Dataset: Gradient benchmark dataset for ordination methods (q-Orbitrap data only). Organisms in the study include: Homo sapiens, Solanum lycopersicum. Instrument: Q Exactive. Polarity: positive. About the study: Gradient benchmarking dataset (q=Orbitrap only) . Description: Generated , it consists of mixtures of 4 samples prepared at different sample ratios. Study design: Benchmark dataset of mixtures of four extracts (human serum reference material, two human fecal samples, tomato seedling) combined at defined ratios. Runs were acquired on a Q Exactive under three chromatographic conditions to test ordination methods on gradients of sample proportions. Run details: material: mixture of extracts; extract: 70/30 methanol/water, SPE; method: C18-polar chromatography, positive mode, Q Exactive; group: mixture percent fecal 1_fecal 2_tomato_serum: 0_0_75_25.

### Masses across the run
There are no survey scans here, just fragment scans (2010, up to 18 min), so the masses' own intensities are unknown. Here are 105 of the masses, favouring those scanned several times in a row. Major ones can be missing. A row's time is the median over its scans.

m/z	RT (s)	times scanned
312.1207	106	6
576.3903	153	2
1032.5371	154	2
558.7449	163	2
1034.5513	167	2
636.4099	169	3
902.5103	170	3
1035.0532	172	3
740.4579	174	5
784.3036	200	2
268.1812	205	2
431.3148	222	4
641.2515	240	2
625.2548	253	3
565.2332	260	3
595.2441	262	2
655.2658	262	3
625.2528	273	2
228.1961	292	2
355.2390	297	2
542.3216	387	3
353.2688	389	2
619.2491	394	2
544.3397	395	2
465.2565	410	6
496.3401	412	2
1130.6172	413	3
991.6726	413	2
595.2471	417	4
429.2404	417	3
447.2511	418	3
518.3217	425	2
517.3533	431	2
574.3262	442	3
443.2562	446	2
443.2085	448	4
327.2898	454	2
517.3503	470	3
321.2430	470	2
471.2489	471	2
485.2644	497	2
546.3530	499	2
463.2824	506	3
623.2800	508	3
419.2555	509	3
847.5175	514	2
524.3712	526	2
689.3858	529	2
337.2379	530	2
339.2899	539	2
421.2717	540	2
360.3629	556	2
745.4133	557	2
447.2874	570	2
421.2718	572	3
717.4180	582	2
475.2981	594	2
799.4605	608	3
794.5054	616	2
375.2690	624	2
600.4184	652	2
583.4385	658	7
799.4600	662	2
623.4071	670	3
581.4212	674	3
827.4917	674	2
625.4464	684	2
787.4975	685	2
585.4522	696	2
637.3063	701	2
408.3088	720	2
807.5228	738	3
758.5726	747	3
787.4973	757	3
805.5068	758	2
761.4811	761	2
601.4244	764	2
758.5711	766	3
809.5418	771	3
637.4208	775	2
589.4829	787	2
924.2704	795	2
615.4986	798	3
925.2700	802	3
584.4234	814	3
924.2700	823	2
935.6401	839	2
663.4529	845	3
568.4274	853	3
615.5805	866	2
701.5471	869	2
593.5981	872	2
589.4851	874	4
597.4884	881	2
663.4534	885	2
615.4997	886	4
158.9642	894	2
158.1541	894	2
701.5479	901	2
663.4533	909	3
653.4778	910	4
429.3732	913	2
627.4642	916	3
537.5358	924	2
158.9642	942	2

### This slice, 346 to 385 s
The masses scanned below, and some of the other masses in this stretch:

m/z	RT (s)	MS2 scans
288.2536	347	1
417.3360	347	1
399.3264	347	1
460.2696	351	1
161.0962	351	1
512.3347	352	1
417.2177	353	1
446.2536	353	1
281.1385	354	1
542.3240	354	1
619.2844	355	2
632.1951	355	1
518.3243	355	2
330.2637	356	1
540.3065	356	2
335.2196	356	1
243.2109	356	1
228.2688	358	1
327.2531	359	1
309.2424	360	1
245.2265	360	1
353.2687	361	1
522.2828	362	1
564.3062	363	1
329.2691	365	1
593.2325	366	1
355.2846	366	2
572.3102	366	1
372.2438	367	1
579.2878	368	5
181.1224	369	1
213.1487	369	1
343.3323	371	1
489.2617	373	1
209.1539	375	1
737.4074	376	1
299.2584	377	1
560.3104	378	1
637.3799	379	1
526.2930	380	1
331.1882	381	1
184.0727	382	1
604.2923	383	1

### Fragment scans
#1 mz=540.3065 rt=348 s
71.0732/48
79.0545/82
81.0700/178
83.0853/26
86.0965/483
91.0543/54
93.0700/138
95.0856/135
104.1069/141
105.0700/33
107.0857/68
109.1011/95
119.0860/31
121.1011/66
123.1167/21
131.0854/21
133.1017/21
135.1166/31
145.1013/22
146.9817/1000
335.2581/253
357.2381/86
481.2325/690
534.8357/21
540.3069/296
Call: C26H48NNaO7P+; most likely C26H48NO7P as [M+Na]+. No structure assigned.
Assigned peaks: 540.3069 precursor; 481.2325 C23H39NaO7P+ loss of C3H9N; 335.2581 C21H35O3+; 146.9817 C2H5NaO4P+; 109.1011 C8H13+; 107.0857 C8H11+; 104.1069 C5H14NO+; 95.0856 C7H11+; 93.0700 C7H9+; 91.0543 C7H7+; 86.0965 C5H12N+; 81.0700 C6H9+; 79.0545 C6H7+

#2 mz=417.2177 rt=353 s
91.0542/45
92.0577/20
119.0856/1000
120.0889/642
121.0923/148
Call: Candidate ion formulas, none certain: C26H29N2O3+, score 0.88. If right, neutral C26H28N2O3, [M+H]+. If C26H29N2O3+: assigned product ions: 119.0856 C9H11+, 91.0542 C7H7+. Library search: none.

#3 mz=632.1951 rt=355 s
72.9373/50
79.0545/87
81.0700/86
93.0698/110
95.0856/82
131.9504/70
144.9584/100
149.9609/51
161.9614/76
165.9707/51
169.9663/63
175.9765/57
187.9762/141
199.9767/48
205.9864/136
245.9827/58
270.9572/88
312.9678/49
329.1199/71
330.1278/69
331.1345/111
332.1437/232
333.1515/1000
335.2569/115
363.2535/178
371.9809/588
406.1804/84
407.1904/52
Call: Low-mass fragments fit 95.0856 C7H11+, 93.0698 C7H9+, 81.0700 C6H9+, 79.0545 C6H7+. Formula: undetermined. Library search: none.

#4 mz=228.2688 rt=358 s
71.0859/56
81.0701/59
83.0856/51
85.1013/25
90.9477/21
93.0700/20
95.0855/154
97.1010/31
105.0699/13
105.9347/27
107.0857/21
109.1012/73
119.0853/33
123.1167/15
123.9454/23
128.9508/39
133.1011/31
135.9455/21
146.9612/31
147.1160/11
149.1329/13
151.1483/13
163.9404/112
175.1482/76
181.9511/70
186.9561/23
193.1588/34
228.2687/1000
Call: Best ion formula, uncertain: C15H34N+.

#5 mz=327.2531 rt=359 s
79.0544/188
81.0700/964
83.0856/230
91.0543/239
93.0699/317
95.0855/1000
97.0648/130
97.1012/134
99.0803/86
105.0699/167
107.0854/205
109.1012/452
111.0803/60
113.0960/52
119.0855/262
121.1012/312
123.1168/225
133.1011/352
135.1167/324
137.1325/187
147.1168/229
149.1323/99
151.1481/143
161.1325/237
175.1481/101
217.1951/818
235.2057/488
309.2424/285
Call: Tentatively the lipid MG 16:2 (C19H34O4, [M+H]+).
Assigned peaks: 309.2424 C19H33O3+ loss of H2O; 235.2057 C16H27O+ loss of C3H8O3; 217.1951 C16H25+; 175.1481 C13H19+; 161.1325 C12H17+; 151.1481 C11H19+ loss of C8H16O4; 149.1323 C11H17+ loss of C8H18O4; 147.1168 C11H15+; 137.1325 C10H17+ loss of C9H18O4; 135.1167 C10H15+ loss of C9H20O4; 133.1011 C10H13+; 123.1168 C9H15+; 119.0855 C9H11+; 113.0960 C7H13O+; 111.0803 C7H11O+; 109.1012 C8H13+; 107.0854 C8H11+; 105.0699 C8H9+; 99.0803 C6H11O+; 97.1012 C7H13+; 97.0648 C6H9O+; 95.0855 C7H11+; 93.0699 C7H9+; 91.0543 C7H7+; 83.0856 C6H11+; 81.0700 C6H9+; 79.0544 C6H7+

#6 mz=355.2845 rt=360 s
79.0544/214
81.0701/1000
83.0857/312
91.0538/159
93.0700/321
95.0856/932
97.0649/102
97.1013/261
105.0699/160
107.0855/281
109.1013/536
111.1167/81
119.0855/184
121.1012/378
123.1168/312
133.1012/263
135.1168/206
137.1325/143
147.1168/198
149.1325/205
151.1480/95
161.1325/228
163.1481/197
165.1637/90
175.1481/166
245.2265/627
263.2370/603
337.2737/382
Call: C21H39O4+; most likely C21H38O4 as [M+H]+. No structure assigned.
Assigned peaks: 337.2737 C21H37O3+ loss of H2O; 263.2370 C18H31O+ loss of C3H8O3; 245.2265 C18H29+; 175.1481 C13H19+; 165.1637 C12H21+ loss of C9H18O4; 163.1481 C12H19+ loss of C9H20O4; 161.1325 C12H17+; 151.1480 C11H19+; 149.1325 C11H17+; 147.1168 C11H15+; 137.1325 C10H17+; 135.1168 C10H15+; 133.1012 C10H13+; 123.1168 C9H15+; 119.0855 C9H11+; 111.1167 C8H15+; 109.1013 C8H13+; 107.0855 C8H11+; 105.0699 C8H9+; 97.1013 C7H13+; 97.0649 C6H9O+; 95.0856 C7H11+; 93.0700 C7H9+; 91.0538 C7H7+; 83.0857 C6H11+; 81.0701 C6H9+; 79.0544 C6H7+

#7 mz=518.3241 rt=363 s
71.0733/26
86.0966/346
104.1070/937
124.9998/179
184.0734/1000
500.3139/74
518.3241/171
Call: This mass peaks at the same time as that of scan 1, and the two masses fit one molecule, C26H48NO7P, as [M+Na]+ there and [M+H]+ here. LPC 18:3, C26H48NO7P, [M+H]+; lysophosphatidylcholine by its class-specific fragments. The chain is known only by its carbons and double bonds.
Assigned peaks: 518.3241 precursor; 500.3139 C26H47NO6P+ loss of H2O; 184.0734 C5H15NO4P+; 124.9998 C2H6O4P+; 104.1070 C5H14NO+; 86.0966 C5H12N+

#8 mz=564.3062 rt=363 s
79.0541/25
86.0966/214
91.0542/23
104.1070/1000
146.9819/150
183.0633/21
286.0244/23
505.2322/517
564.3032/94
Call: Tentatively the lipid LPC 20:5 (C28H48NO7P, [M+Na]+).
Assigned peaks: 564.3032 precursor; 505.2322 C25H39NaO7P+ loss of C3H9N; 146.9819 C2H5NaO4P+; 104.1070 C5H14NO+; 86.0966 C5H12N+

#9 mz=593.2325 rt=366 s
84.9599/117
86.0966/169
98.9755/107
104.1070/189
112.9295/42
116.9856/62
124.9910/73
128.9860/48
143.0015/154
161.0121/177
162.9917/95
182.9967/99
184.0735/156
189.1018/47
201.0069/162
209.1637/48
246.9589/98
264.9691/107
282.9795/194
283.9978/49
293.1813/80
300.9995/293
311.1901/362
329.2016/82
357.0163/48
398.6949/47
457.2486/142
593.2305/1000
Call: Low-mass fragments fit 104.1070 C5H14NO+, 86.0966 C5H12N+. Formula: undetermined. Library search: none.

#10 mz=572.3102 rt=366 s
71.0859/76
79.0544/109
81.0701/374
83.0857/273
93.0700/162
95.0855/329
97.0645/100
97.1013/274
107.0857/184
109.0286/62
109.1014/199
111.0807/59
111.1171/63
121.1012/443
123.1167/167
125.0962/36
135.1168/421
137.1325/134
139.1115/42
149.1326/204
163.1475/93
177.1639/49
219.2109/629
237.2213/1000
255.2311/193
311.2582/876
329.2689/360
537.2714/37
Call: Probably SQMG 16:1, C25H46O11S, as [M+NH4]+.
Assigned peaks: 329.2689 C19H37O4+; 311.2582 C19H35O3+; 255.2311 C16H31O2+; 237.2213 C16H29O+; 219.2109 C16H27+; 177.1639 C13H21+; 163.1475 C12H19+; 149.1326 C11H17+; 139.1115 C9H15O+; 137.1325 C10H17+; 135.1168 C10H15+; 123.1167 C9H15+; 111.1171 C8H15+; 111.0807 C7H11O+; 109.1014 C8H13+; 109.0286 C6H5O2+; 107.0857 C8H11+; 97.1013 C7H13+; 97.0645 C6H9O+; 95.0855 C7H11+; 93.0700 C7H9+; 83.0857 C6H11+; 81.0701 C6H9+; 79.0544 C6H7+; 71.0859 C5H11+

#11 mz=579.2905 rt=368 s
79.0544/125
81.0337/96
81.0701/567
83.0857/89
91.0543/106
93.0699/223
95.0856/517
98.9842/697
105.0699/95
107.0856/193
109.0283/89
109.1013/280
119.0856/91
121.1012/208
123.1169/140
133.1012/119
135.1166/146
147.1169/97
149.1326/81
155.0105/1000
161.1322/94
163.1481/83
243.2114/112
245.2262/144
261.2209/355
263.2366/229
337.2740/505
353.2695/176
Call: Low-mass fragments fit 163.1481 C12H19+, 161.1322 C12H17+, 149.1326 C11H17+, 147.1169 C11H15+, 135.1166 C10H15+, 133.1012 C10H13+, 123.1169 C9H15+, 119.0856 C9H11+, 109.1013 C8H13+, 109.0283 C6H5O2+, 107.0856 C8H11+, 105.0699 C8H9+, 95.0856 C7H11+, 93.0699 C7H9+, 91.0543 C7H7+, 83.0857 C6H11+, 81.0701 C6H9+, 81.0337 C5H5O+, 79.0544 C6H7+. Formula: undetermined. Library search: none.

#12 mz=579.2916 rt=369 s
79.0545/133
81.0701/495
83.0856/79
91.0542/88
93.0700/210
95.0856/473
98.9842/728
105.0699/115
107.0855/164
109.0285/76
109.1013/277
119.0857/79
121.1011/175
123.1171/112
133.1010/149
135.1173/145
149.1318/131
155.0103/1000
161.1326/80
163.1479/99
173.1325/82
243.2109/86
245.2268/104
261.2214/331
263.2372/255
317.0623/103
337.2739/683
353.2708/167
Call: Best ion formula, uncertain: C27H48O11P+.
Assigned peaks: 337.2739 C21H37O3+; 317.0623 C9H18O10P+; 263.2372 C18H31O+; 261.2214 C18H29O+; 245.2268 C18H29+; 243.2109 C18H27+; 173.1325 C13H17+; 163.1479 C12H19+; 161.1326 C12H17+; 155.0103 C3H8O5P+; 149.1318 C11H17+; 135.1173 C10H15+; 133.1010 C10H13+; 123.1171 C9H15+; 119.0857 C9H11+; 109.1013 C8H13+; 109.0285 C6H5O2+; 107.0855 C8H11+; 105.0699 C8H9+; 98.9842 H4O4P+; 95.0856 C7H11+; 93.0700 C7H9+; 91.0542 C7H7+; 83.0856 C6H11+; 81.0701 C6H9+; 79.0545 C6H7+

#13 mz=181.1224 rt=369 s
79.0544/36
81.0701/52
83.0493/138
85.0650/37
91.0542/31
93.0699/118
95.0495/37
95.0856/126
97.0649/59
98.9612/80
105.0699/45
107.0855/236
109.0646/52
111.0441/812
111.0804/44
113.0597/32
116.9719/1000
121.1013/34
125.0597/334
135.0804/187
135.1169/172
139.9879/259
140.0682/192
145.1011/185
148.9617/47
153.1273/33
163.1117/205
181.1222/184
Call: C11H17O2+; most likely C11H16O2 as [M+H]+. No structure assigned.
Assigned peaks: 181.1222 precursor; 163.1117 C11H15O+ loss of H2O; 145.1011 C11H13+ loss of 2 H2O; 135.1169 C10H15+ loss of CH2O2; 135.0804 C9H11O+ loss of C2H6O; 125.0597 C7H9O2+ loss of C4H8; 111.0804 C7H11O+ loss of C4H6O; 111.0441 C6H7O2+ loss of C5H10; 109.0646 C7H9O+ loss of C4H8O; 107.0855 C8H11+ loss of C3H6O2; 105.0699 C8H9+ loss of C3H8O2; 97.0649 C6H9O+ loss of C5H8O; 95.0856 C7H11+ loss of C4H6O2; 93.0699 C7H9+ loss of C4H8O2; 83.0493 C5H7O+ loss of C6H10O; 81.0701 C6H9+ loss of C5H8O2

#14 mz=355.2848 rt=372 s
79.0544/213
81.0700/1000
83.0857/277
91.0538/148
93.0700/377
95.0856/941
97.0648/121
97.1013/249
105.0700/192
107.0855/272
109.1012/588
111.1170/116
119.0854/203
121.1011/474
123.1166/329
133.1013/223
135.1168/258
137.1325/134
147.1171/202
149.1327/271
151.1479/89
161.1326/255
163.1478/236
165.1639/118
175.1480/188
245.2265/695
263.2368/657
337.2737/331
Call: C21H39O4+; most likely C21H38O4 as [M+H]+. No structure assigned.
Assigned peaks: 337.2737 C21H37O3+ loss of H2O; 263.2368 C18H31O+ loss of C3H8O3; 245.2265 C18H29+; 175.1480 C13H19+; 165.1639 C12H21+ loss of C9H18O4; 163.1478 C12H19+ loss of C9H20O4; 161.1326 C12H17+; 151.1479 C11H19+; 149.1327 C11H17+; 147.1171 C11H15+; 137.1325 C10H17+; 135.1168 C10H15+; 133.1013 C10H13+; 123.1166 C9H15+; 119.0854 C9H11+; 111.1170 C8H15+; 109.1012 C8H13+; 107.0855 C8H11+; 105.0700 C8H9+; 97.1013 C7H13+; 97.0648 C6H9O+; 95.0856 C7H11+; 93.0700 C7H9+; 91.0538 C7H7+; 83.0857 C6H11+; 81.0700 C6H9+; 79.0544 C6H7+

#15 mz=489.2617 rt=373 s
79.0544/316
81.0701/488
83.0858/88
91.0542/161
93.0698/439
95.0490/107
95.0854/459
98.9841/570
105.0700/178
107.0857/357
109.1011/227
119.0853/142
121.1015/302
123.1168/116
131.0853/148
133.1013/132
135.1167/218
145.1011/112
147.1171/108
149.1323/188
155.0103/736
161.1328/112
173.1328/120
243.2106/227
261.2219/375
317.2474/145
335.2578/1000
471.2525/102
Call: Best ion formula, uncertain: C24H42O8P+.
Assigned peaks: 335.2578 C21H35O3+ loss of C3H7O5P; 317.2474 C21H33O2+ loss of C3H9O6P; 261.2219 C18H29O+; 243.2106 C18H27+; 173.1328 C13H17+; 161.1328 C12H17+; 155.0103 C3H8O5P+; 149.1323 C11H17+; 147.1171 C11H15+; 145.1011 C11H13+; 135.1167 C10H15+; 133.1013 C10H13+; 131.0853 C10H11+; 123.1168 C9H15+; 119.0853 C9H11+; 109.1011 C8H13+; 107.0857 C8H11+; 105.0700 C8H9+; 98.9841 H4O4P+; 95.0854 C7H11+; 95.0490 C6H7O+; 93.0698 C7H9+; 91.0542 C7H7+; 83.0858 C6H11+; 81.0701 C6H9+; 79.0544 C6H7+

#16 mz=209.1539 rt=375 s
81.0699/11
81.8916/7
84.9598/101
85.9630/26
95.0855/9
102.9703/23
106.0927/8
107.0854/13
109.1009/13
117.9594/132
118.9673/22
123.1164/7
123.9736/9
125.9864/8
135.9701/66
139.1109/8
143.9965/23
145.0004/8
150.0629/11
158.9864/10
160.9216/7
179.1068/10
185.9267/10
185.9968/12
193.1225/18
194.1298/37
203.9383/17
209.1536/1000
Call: Best ion formula, uncertain: C13H21O2+.

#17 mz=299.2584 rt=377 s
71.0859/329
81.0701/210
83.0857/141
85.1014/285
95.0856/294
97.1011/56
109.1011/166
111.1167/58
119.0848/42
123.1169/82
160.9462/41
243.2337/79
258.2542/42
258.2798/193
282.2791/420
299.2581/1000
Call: Ion formula C18H35O3+; adduct and structure open.
Assigned peaks: 299.2581 precursor; 123.1169 C9H15+ loss of C9H20O3; 119.0848 C9H11+; 111.1167 C8H15+ loss of C10H20O3; 109.1011 C8H13+ loss of C10H22O3; 97.1011 C7H13+; 95.0856 C7H11+; 85.1014 C6H13+; 83.0857 C6H11+; 81.0701 C6H9+; 71.0859 C5H11+

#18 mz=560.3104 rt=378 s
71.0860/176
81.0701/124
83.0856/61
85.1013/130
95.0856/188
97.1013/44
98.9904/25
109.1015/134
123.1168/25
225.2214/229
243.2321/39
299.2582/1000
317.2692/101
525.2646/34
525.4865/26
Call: Low-mass fragments fit 109.1015 C8H13+, 95.0856 C7H11+, 85.1013 C6H13+, 83.0856 C6H11+, 81.0701 C6H9+, 71.0860 C5H11+. Candidate ion formulas, none certain: C24H50NO11S+, score 0.09. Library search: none.

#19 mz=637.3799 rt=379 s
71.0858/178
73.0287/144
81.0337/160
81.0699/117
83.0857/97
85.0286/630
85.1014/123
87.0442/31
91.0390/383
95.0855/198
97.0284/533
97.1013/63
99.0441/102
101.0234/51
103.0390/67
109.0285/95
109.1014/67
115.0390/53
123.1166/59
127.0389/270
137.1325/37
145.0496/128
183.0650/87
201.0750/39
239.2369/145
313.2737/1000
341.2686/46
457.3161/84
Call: Best ion formula, uncertain: C31H57O13+.
Assigned peaks: 457.3161 C25H45O7+ loss of C6H12O6; 341.2686 C20H37O4+; 313.2737 C19H37O3+; 239.2369 C16H31O+; 183.0650 C9H11O4+; 145.0496 C6H9O4+; 127.0389 C6H7O3+; 123.1166 C9H15+; 115.0390 C5H7O3+; 109.1014 C8H13+; 109.0285 C6H5O2+; 103.0390 C4H7O3+; 101.0234 C4H5O3+; 99.0441 C5H7O2+; 97.1013 C7H13+; 97.0284 C5H5O2+; 95.0855 C7H11+; 91.0390 C3H7O3+; 85.1014 C6H13+; 85.0286 C4H5O2+; 83.0857 C6H11+; 81.0699 C6H9+; 81.0337 C5H5O+; 73.0287 C3H5O2+; 71.0858 C5H11+

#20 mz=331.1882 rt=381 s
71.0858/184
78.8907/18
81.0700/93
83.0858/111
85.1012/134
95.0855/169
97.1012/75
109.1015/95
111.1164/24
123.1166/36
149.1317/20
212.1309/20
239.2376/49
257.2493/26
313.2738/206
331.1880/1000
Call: Best ion formula, uncertain: C18H28NaO4+. This scan alone may not settle the call.
Assigned peaks: 331.1880 precursor; 149.1317 C11H17+ loss of C7H11NaO4; 123.1166 C9H15+; 111.1164 C8H15+; 109.1015 C8H13+; 97.1012 C7H13+; 95.0855 C7H11+; 85.1012 C6H13+; 83.0858 C6H11+; 81.0700 C6H9+; 71.0858 C5H11+
Chance of each structure for C18H28O4 [M+Na]+: 5-O-Methylembelin, CCCCCCCCCCCC1=C(O)C(=O)C=C(OC)C1=O 0.09; 4-hydroxy-6-(4-methyl-2-oxododecyl)pyran-2-one, CCCCCCCCC(C)CC(=O)Cc1cc(O)cc(=O)o1 0.03; something else 0.88

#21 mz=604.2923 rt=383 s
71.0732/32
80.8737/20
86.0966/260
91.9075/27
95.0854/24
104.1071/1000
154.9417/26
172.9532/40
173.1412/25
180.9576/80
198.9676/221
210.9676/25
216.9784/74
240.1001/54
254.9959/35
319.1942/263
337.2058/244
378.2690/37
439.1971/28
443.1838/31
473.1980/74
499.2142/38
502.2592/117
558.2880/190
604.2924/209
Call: Low-mass fragments fit 104.1071 C5H14NO+, 86.0966 C5H12N+. Formula: undetermined. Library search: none.

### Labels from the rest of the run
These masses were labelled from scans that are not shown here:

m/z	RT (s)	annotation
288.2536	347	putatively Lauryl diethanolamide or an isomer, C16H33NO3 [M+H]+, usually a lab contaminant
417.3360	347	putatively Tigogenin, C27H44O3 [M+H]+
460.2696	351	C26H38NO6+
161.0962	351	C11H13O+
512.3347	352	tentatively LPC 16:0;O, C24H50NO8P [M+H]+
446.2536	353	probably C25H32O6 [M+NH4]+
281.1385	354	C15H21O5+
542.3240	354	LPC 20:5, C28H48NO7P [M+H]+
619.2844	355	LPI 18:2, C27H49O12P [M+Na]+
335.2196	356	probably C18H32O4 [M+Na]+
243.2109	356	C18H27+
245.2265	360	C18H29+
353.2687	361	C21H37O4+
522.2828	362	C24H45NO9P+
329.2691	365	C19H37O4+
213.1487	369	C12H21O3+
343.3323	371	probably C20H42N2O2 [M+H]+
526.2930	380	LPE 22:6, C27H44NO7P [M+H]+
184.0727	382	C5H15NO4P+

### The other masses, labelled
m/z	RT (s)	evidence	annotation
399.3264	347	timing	probably [M+H-H2O]+ of the molecule that gives 417.3360 (putatively Tigogenin)
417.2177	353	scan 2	unknown
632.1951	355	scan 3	unknown
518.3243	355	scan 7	LPC 18:3, C26H48NO7P [M+H]+
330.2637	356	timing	probably [M+NH4]+ of the molecule that gives 335.2196 (C18H32O4)
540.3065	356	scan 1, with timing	probably [M+Na]+ of the molecule that gives 518.3243 (LPC 18:3)
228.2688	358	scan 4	tentatively C15H34N+
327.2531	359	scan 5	tentatively MG 16:2, C19H34O4 [M+H]+
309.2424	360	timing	probably [M+H-H2O]+ of the molecule that gives 327.2531 (tentatively MG 16:2)
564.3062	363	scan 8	tentatively LPC 20:5, C28H48NO7P [M+Na]+
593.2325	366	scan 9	unknown
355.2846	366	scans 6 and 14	probably C21H38O4 [M+H]+
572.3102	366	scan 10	likely SQMG 16:1, C25H46O11S [M+NH4]+
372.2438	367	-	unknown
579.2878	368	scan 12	tentatively C27H48O11P+
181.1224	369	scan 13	probably C11H16O2 [M+H]+
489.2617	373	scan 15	tentatively C24H42O8P+
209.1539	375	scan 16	tentatively C13H21O2+
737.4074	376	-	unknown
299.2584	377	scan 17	C18H35O3+
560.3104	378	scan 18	unknown
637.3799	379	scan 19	tentatively C31H57O13+
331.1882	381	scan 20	tentatively C18H28NaO4+
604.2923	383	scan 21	unknown

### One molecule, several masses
- At 347 s, 2 masses probably come from one molecule, putatively Tigogenin (C27H44O3): 417.3360 [M+H]+ and 399.3264 [M+H-H2O]+.
- At 355 s, 2 masses probably come from one molecule, LPC 18:3 (C26H48NO7P): 518.3243 [M+H]+ and 540.3065 [M+Na]+.
- At 356 s, 2 masses probably come from one molecule, C18H32O4: 335.2196 [M+Na]+ and 330.2637 [M+NH4]+.
- At 359 s, 2 masses probably come from one molecule, tentatively MG 16:2 (C19H34O4): 327.2531 [M+H]+ and 309.2424 [M+H-H2O]+.